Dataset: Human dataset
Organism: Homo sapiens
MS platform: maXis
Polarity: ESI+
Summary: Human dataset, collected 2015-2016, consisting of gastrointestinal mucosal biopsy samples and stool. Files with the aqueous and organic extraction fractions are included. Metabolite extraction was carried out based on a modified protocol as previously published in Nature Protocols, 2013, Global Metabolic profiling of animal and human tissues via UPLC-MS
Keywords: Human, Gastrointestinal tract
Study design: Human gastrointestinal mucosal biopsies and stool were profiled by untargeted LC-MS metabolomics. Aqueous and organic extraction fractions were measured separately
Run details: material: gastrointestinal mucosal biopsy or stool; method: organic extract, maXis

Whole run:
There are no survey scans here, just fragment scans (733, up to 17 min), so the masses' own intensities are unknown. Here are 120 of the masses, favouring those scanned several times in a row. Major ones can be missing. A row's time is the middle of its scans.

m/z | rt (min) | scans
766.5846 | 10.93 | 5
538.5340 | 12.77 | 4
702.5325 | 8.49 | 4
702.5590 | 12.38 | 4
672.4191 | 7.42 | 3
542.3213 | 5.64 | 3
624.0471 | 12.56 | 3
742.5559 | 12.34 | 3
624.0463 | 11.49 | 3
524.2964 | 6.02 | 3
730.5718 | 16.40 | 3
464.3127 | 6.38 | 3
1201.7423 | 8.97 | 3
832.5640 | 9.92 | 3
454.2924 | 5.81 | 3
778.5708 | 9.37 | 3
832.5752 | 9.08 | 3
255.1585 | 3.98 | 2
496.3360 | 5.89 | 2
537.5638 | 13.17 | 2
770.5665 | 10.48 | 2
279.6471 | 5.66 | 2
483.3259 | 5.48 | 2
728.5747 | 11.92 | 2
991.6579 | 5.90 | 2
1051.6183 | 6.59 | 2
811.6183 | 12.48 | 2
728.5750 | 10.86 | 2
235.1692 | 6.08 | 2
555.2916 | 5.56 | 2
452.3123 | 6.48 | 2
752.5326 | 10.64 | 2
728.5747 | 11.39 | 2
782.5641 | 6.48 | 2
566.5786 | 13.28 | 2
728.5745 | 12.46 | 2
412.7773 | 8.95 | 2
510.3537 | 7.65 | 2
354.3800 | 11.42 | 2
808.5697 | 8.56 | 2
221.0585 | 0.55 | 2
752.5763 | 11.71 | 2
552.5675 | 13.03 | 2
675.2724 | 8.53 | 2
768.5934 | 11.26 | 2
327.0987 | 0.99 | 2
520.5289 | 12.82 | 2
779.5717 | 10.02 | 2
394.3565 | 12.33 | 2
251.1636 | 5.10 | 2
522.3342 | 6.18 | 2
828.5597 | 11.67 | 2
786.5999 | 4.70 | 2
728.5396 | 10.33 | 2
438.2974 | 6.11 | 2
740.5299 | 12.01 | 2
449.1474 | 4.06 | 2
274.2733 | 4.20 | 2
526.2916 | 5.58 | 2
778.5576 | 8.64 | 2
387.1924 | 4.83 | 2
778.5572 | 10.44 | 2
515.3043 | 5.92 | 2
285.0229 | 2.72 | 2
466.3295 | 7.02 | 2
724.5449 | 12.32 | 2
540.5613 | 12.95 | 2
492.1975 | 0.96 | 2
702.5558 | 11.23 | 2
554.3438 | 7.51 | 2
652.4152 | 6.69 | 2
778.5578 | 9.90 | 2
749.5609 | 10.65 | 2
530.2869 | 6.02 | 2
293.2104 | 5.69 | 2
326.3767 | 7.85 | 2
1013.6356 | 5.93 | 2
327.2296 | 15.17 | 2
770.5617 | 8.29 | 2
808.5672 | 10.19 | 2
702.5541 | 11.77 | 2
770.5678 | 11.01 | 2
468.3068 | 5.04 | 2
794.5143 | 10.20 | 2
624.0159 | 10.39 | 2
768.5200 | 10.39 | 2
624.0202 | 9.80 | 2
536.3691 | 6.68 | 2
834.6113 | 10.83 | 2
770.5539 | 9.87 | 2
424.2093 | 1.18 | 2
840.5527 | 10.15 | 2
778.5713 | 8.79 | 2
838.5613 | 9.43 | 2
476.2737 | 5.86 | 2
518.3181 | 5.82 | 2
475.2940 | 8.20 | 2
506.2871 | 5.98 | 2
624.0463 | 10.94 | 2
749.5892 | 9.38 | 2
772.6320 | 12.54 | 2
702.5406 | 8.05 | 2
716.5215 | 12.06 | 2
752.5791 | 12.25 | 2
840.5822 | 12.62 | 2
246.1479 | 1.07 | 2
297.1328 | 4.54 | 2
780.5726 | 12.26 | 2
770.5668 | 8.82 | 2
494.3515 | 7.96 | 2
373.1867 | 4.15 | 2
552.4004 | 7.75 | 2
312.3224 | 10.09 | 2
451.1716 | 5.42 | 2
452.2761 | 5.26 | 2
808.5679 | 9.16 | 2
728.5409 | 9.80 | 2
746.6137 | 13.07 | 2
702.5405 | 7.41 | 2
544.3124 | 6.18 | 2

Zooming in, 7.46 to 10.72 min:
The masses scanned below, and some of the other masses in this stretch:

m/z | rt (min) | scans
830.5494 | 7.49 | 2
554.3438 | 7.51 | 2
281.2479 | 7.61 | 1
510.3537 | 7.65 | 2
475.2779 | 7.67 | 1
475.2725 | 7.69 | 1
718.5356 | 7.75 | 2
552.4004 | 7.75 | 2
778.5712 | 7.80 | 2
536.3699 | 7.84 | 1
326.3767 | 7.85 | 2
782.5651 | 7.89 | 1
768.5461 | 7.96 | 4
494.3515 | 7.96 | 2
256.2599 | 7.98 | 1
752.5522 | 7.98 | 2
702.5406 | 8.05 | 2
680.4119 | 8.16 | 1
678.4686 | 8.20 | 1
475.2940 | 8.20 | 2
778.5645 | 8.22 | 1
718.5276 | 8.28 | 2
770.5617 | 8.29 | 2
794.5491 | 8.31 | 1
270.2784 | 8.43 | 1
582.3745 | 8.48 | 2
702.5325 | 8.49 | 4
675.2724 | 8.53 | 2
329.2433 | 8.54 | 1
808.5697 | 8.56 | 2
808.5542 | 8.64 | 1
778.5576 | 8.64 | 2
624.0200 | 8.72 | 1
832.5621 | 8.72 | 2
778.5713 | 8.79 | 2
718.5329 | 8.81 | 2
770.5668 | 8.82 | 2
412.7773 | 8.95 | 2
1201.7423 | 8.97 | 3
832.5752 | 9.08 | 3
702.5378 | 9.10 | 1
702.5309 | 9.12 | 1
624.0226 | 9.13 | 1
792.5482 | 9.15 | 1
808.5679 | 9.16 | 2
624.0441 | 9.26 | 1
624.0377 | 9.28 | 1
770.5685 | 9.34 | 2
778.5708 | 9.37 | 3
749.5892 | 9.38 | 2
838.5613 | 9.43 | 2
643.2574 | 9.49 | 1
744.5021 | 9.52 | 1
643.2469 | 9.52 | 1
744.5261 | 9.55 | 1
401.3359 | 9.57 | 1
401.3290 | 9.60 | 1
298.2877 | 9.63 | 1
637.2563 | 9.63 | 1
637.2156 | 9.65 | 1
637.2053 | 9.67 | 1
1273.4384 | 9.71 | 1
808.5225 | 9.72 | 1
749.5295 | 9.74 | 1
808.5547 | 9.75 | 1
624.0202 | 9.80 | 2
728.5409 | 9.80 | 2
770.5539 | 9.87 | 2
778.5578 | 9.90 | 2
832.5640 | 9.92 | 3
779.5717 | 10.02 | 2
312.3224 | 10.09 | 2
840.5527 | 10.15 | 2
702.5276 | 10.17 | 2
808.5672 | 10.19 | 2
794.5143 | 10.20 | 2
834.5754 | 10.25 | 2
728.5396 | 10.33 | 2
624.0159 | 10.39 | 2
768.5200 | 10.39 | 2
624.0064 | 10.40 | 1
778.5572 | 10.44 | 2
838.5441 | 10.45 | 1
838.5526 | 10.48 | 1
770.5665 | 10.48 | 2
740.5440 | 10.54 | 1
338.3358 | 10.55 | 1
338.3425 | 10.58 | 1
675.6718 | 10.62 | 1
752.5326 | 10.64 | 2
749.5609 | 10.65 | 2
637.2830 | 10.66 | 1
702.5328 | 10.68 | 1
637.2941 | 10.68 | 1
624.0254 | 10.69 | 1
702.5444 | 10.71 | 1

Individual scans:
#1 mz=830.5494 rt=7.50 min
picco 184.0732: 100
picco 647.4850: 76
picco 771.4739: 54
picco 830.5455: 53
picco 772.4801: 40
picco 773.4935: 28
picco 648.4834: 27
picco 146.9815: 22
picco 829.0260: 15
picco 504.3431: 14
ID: Tentative composition C42H82NNaO11P+.
Peaks:
146.9815 C2H5NaO4P+
771.4739 C39H73NaO11P+ (C3H9N lost)
773.4935 C39H75NaO11P+ (C3H7N lost)
830.5455 precursor

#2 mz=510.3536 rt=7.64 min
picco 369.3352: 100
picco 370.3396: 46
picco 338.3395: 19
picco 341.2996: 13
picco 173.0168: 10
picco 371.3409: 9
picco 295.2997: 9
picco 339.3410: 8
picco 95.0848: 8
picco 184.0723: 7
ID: Ion formula C25H53NO7P+; adduct and structure open.
Peaks:
95.0848 C7H11+
295.2997 C20H39O+
338.3395 C22H44NO+
369.3352 C23H45O3+

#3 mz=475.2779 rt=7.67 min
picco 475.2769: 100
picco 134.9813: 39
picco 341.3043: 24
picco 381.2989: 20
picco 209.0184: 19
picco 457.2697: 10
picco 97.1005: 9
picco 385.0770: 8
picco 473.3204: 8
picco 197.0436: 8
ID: Likely formula C22H45O7P ([M+Na]+, ion C22H45NaO7P+).

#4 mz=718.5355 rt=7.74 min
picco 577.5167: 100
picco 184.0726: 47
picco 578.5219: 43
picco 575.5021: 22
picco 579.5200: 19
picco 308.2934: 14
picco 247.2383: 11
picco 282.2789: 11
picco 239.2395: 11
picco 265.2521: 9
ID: Ion formula C39H77NO8P+; adduct and structure open. Class: Glycerophospholipids.
Peaks:
265.2521 C18H33O+
282.2789 C18H36NO+
308.2934 C20H38NO+
575.5021 C37H67O4+
577.5167 C37H69O4+

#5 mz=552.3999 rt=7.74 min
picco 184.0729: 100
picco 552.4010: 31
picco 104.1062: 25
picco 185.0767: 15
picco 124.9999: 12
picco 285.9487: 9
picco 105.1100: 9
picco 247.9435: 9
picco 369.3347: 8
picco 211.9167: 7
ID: lysophosphatidylcholine; LPC 20:0; C28H58NO7P; [M+H]+.
Peaks:
104.1062 C5H14NO+
124.9999 C2H6O4P+
369.3347 C23H45O3+
552.4010 precursor

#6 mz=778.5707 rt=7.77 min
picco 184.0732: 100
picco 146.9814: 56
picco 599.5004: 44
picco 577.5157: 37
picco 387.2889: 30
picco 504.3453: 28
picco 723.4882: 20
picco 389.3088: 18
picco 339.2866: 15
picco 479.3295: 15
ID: Tentative composition C45H81NO7P+.
Peaks:
339.2866 C21H39O3+
387.2889 C25H39O3+
479.3295 C28H48O4P+
504.3453 C26H51NO6P+
577.5157 C37H69O4+
599.5004 C39H67O4+

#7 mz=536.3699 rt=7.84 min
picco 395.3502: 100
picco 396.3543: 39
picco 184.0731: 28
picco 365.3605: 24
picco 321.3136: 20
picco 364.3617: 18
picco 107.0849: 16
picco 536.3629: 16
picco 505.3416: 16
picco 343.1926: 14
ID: Tentative composition C27H55NO7P+. Class: Glycerophospholipids.
Peaks:
107.0849 C8H11+
321.3136 C22H41O+
395.3502 C25H47O3+

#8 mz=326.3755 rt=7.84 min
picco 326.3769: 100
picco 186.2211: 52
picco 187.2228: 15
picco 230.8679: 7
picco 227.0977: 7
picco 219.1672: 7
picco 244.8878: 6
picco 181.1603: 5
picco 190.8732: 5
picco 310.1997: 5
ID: Tentatively Didecyl-dimethylammonium, CCCCCCCCCC[N+](C)(C)CCCCCCCCCC or a related isomer (C22H48N, [M]+). A better scan would help confirm this.
Peaks:
186.2211 C12H28N+
326.3769 precursor

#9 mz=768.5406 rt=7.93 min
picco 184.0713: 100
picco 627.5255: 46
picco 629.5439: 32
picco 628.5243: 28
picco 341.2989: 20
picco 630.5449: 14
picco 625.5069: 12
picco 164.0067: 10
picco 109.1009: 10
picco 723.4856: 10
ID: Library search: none. No confident formula. Neutral losses: C2H8NO4P to 627.5255. Low-mass fragments fit 109.1009 C8H13+.

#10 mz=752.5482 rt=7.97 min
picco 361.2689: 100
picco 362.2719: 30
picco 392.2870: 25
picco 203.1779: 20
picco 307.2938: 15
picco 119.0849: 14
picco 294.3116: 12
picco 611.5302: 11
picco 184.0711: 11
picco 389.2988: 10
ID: Tentative composition C41H80NNaO7P+. This ion alone may not settle the call.
Peaks:
119.0849 C9H11+
307.2938 C19H40NaO+
361.2689 C21H38NaO3+

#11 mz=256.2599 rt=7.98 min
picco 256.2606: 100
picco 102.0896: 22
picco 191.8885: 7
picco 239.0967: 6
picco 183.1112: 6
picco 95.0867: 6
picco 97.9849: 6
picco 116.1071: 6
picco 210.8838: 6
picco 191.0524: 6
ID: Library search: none. No confident formula.

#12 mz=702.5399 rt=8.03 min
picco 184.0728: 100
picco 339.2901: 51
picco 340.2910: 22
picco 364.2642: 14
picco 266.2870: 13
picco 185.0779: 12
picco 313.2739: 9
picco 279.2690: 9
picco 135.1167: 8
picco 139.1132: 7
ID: Ion formula C39H77NO7P+; adduct and structure open.
Peaks:
135.1167 C10H15+
279.2690 C19H35O+
313.2739 C19H37O3+
339.2901 C21H39O3+
364.2642 C25H34NO+

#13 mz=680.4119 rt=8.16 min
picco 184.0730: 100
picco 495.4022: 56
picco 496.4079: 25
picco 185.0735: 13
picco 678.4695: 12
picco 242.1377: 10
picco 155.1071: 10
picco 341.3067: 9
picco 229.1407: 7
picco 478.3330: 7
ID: Tentatively the lipid PS 27:1;O (C33H62NO11P, [M+H]+).
Peaks:
155.1071 C9H15O2+
242.1377 C12H20NO4+
478.3330 C24H48NO8+
495.4022 C30H55O5+

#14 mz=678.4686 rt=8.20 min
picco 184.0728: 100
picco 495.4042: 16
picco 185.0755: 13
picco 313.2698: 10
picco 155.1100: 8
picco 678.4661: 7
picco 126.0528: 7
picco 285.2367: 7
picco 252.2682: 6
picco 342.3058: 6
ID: Likely the lipid PC 27:1;O (C35H68NO9P, [M+H]+).
Peaks:
252.2682 C17H34N+
495.4042 C30H55O5+
678.4661 precursor

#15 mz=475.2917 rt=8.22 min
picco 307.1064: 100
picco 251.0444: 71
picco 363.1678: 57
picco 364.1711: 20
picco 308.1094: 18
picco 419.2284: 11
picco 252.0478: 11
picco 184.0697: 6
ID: Likely formula C28H43O4P ([M+H]+, ion C28H44O4P+). A better scan would help confirm this.
Peaks:
251.0444 C12H12O4P+
307.1064 C16H20O4P+
363.1678 C20H28O4P+

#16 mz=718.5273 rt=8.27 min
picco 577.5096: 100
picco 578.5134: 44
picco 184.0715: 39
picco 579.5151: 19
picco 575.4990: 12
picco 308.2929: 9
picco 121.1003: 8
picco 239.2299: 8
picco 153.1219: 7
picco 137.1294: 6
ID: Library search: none. No confident formula. Neutral losses: C2H8NO4P to 577.5096.

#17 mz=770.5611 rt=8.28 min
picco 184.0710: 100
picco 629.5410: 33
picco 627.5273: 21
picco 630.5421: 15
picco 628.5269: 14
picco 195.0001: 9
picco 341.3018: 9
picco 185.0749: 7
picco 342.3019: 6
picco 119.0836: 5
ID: Tentative composition C43H81NO8P+. A better scan would help confirm this.
Peaks:
341.3018 C21H41O3+
342.3019 C20H40NO3+
628.5269 C40H70NO4+

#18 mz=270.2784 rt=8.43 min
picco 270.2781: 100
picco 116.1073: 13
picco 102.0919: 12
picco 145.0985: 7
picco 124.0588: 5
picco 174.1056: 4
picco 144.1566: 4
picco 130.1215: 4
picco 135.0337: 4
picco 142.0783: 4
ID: Tentative composition C17H36NO+.

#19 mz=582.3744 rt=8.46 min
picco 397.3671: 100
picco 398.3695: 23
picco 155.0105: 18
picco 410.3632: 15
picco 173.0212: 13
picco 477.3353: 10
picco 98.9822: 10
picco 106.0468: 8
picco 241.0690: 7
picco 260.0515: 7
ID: Tentatively the lipid LPS 22:0 (C28H56NO9P, [M+H]+).
Peaks:
155.0105 C3H8O5P+
173.0212 C3H10O6P+
241.0690 C11H13O6+
260.0515 C6H15NO8P+
397.3671 C25H49O3+
410.3632 C25H48NO3+
477.3353 C25H50O6P+

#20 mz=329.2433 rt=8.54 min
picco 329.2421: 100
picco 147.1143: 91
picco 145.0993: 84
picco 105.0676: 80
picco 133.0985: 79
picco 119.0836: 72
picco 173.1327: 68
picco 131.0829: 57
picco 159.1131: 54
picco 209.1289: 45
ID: Tentative composition C20H34NaO2+. This spectrum alone may not be enough to confirm it.
Peaks:
173.1327 C13H17+
329.2421 precursor

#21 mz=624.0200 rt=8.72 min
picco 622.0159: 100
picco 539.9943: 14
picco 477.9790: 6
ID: Reads as inorganic or metal-containing ion.

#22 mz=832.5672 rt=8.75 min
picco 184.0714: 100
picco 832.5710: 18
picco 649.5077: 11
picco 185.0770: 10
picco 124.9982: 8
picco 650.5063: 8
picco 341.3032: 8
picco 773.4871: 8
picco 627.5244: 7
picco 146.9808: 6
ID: Likely formula C44H82NO11P ([M+H]+, ion C44H83NO11P+).
Peaks:
124.9982 C2H6O4P+
341.3032 C21H41O3+
832.5710 precursor

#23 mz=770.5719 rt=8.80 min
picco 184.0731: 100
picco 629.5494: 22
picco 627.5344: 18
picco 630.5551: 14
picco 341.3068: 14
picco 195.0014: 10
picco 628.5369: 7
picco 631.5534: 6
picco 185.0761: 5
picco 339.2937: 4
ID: Ion formula C43H81NO8P+; adduct and structure open.
Peaks:
627.5344 C41H71O4+
629.5494 C41H73O4+
630.5551 C37H77NO4P+

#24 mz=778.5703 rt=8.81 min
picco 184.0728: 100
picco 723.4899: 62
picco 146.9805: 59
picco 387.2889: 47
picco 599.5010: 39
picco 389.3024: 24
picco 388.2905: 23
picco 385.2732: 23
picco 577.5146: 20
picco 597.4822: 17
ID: Tentative composition C45H81NO7P+. A better scan would help confirm this.
Peaks:
387.2889 C25H39O3+
389.3024 C25H41O3+
577.5146 C37H69O4+
599.5010 C39H67O4+

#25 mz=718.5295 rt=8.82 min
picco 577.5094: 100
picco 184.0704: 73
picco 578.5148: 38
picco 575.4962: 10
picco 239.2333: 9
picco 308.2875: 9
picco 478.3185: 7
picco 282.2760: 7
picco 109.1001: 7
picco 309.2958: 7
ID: Ion formula C39H77NO8P+; adduct and structure open. Class: Glycerophospholipids. A better scan would help confirm this.
Peaks:
109.1001 C8H13+
282.2760 C18H36NO+

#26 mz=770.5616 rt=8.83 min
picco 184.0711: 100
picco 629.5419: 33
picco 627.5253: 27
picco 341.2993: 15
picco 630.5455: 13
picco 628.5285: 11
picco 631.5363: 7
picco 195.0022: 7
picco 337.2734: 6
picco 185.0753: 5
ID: Tentative composition C43H81NO8P+. A better scan would help confirm this.
Peaks:
337.2734 C21H37O3+

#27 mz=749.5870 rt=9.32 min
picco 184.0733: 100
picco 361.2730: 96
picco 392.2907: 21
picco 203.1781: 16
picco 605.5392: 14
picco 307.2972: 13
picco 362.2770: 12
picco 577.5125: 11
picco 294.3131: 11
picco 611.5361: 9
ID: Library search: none. Ranked ion formulas (unconfirmed): C40H81N2O10+, score 0.10.

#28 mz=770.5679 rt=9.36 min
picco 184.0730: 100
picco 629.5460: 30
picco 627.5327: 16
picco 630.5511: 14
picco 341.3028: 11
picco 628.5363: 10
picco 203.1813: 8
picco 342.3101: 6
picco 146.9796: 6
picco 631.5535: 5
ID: Ion formula C43H81NO8P+; adduct and structure open.
Peaks:
341.3028 C21H41O3+
627.5327 C41H71O4+
628.5363 C37H75NO4P+
629.5460 C41H73O4+

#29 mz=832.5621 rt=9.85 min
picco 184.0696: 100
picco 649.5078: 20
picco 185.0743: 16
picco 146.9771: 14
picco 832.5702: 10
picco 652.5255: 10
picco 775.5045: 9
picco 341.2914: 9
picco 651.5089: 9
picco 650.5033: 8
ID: Tentative composition C44H83NO11P+. A better scan would help confirm this.

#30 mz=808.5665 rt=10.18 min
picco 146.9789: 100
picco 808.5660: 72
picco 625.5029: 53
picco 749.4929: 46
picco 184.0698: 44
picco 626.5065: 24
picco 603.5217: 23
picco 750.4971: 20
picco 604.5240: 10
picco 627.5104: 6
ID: Tentative composition C42H83NO11P+. A better scan would help confirm this.
Possible structures for C42H82NO11P [M+H]+ (probability):
CCCCCCCCCCCCCCCC(=O)OCC(COP(=O)([O-])OCC[N+](C)(C)C)OC(=O)CCCCCCCC1OOC(CCCCCCCC)O1: 28%
not listed: 72%
Peaks:
625.5029 C37H69O7+
749.4929 C39H74O11P+ (C3H9N lost)
808.5660 precursor

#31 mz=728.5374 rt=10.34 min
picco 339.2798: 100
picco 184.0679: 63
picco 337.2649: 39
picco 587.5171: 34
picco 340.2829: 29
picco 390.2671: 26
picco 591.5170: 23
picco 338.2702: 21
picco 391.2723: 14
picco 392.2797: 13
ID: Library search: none. No confident formula. Neutral losses: C2H8NO4P to 587.5171.

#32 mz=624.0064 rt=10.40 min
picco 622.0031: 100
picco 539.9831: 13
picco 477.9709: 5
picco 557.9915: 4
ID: Reads as inorganic or metal-containing ion.

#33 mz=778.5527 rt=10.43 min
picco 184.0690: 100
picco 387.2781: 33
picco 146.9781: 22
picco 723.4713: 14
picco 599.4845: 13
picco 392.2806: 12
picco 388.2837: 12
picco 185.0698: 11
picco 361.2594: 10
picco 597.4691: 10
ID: Tentative composition C41H81NO10P+. This spectrum alone may not be enough to confirm it.

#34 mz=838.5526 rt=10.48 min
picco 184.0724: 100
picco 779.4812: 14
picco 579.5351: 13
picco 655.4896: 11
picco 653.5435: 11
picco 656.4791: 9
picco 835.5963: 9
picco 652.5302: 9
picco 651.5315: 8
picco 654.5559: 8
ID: Tentative composition C44H82NNaO10P+. This ion alone may not settle the call.
Peaks:
779.4812 C41H73NaO10P+ (C3H9N lost)

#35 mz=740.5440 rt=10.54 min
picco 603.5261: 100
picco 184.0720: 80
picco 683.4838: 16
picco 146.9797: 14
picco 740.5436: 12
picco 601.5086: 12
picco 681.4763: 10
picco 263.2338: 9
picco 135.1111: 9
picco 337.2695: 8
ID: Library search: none. No confident formula. Low-mass fragments fit 135.1111 C5H15N2O2+.

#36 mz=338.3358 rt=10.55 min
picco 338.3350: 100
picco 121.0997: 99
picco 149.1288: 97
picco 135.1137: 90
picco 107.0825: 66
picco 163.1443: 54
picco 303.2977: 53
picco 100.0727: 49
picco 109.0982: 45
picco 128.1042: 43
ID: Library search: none. No confident formula. Neutral losses: H2O + NH3 to 303.2977.

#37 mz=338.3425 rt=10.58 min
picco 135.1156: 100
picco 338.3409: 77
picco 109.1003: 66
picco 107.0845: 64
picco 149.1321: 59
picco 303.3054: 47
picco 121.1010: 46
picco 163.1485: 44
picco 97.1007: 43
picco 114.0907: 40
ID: Ion formula C22H44NO+; adduct and structure open.
Peaks:
97.1007 C7H13+
107.0845 C8H11+
109.1003 C8H13+
114.0907 C6H12NO+
121.1010 C9H13+
135.1156 C10H15+
149.1321 C11H17+
163.1485 C12H19+
303.3054 C22H39+ (H2O + NH3 lost)
338.3409 precursor

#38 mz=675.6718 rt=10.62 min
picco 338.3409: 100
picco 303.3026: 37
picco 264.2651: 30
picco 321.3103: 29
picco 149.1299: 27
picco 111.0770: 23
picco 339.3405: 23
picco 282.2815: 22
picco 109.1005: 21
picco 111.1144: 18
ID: Ion formula C44H87N2O2+; adduct and structure open. A better scan would help confirm this.

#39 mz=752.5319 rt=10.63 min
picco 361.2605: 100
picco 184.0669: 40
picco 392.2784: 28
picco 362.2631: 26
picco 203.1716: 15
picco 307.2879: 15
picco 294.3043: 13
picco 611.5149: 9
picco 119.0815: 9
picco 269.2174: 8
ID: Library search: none. No confident formula.

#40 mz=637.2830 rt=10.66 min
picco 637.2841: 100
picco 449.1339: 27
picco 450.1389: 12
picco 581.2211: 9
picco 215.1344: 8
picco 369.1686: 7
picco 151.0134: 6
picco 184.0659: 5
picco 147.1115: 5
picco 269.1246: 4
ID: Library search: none. No confident formula. Neutral losses: C4H8 to 581.2211. Low-mass fragments fit 147.1115 C6H15N2O2+.

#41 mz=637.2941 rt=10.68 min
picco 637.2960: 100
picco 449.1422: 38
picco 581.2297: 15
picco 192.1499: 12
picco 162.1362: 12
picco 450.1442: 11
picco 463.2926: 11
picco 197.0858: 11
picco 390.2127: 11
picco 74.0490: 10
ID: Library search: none. No confident formula. Neutral losses: C4H8 to 581.2297.

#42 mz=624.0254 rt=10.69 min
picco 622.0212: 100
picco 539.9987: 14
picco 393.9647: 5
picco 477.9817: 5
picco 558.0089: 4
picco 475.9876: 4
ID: Reads as inorganic or metal-containing ion. A better scan would help confirm this.

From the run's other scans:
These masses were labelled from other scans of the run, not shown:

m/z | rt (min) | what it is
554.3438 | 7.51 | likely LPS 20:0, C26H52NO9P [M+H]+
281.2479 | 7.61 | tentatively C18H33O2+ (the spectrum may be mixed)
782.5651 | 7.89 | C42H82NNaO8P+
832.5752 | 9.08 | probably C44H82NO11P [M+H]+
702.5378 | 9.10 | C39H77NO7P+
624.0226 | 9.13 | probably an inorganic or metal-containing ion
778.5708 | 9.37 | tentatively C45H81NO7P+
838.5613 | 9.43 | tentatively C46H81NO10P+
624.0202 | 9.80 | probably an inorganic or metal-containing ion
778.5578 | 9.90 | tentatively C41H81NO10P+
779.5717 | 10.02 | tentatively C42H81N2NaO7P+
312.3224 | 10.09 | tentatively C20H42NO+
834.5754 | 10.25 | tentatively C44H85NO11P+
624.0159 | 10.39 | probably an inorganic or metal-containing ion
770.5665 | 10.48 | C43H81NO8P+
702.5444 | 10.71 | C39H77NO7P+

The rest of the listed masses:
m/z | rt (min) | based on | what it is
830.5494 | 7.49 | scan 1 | tentatively C42H82NNaO11P+
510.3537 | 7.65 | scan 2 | C25H53NO7P+
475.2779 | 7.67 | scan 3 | probably C22H45O7P [M+Na]+
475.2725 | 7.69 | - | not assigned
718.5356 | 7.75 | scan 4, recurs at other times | C39H77NO8P+ (perhaps background, or a peak's tail)
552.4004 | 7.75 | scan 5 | LPC 20:0, C28H58NO7P [M+H]+
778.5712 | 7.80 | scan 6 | tentatively C45H81NO7P+
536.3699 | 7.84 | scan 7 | tentatively C27H55NO7P+
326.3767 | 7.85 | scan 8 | tentatively Didecyl-dimethylammonium or an isomer, C22H48N [M]+, usually a lab contaminant
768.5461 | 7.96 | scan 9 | not assigned
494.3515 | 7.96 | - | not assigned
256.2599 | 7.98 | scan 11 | not assigned
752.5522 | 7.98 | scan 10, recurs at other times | tentatively C41H80NNaO7P+ (perhaps background, or a peak's tail)
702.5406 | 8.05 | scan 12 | C39H77NO7P+
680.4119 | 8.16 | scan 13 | tentatively PS 27:1;O, C33H62NO11P [M+H]+
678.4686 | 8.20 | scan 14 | likely PC 27:1;O, C35H68NO9P [M+H]+
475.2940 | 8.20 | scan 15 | probably C28H43O4P [M+H]+
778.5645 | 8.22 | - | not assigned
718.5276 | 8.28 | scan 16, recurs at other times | not assigned (perhaps background, or a peak's tail)
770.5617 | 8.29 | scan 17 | tentatively C43H81NO8P+
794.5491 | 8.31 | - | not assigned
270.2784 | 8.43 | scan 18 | tentatively C17H36NO+
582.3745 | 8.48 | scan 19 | tentatively LPS 22:0, C28H56NO9P [M+H]+
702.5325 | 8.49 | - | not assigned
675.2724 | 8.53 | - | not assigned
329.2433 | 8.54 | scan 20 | tentatively C20H34NaO2+
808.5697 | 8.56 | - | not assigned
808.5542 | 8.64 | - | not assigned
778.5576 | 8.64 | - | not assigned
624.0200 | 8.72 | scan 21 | probably an inorganic or metal-containing ion
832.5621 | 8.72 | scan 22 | probably C44H82NO11P [M+H]+
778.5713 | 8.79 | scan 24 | tentatively C45H81NO7P+
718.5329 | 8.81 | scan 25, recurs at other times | probably C39H77NO8P+ (perhaps background, or a peak's tail)
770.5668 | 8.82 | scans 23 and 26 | C43H81NO8P+
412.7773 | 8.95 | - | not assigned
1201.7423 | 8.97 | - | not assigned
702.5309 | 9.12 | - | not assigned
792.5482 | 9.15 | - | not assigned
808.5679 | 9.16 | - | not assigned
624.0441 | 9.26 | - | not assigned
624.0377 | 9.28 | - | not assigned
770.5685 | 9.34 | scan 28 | C43H81NO8P+
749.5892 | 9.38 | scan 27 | not assigned
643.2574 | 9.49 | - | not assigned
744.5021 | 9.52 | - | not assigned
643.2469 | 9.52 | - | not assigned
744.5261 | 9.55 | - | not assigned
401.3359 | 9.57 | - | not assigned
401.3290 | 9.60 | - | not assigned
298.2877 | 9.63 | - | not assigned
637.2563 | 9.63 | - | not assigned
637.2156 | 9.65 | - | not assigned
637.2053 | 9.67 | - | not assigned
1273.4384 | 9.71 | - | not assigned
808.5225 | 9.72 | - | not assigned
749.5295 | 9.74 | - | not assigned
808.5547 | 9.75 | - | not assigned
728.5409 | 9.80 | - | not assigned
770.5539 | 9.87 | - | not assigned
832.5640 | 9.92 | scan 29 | tentatively C44H83NO11P+
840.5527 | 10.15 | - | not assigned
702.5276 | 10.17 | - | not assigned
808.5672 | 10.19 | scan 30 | tentatively C42H83NO11P+
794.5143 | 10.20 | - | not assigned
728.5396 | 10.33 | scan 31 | not assigned
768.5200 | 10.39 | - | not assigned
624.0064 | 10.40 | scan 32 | probably an inorganic or metal-containing ion
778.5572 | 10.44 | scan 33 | tentatively C41H81NO10P+
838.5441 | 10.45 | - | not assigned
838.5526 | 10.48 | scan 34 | tentatively C44H82NNaO10P+
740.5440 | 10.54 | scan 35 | not assigned
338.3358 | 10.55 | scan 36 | not assigned
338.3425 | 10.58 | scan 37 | C22H44NO+
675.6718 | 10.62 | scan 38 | probably C44H87N2O2+
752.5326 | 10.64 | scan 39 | not assigned
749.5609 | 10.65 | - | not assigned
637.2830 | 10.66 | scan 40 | not assigned
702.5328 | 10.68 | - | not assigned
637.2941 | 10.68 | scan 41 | not assigned
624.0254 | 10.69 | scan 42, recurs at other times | probably an inorganic or metal-containing ion (perhaps background, or a peak's tail)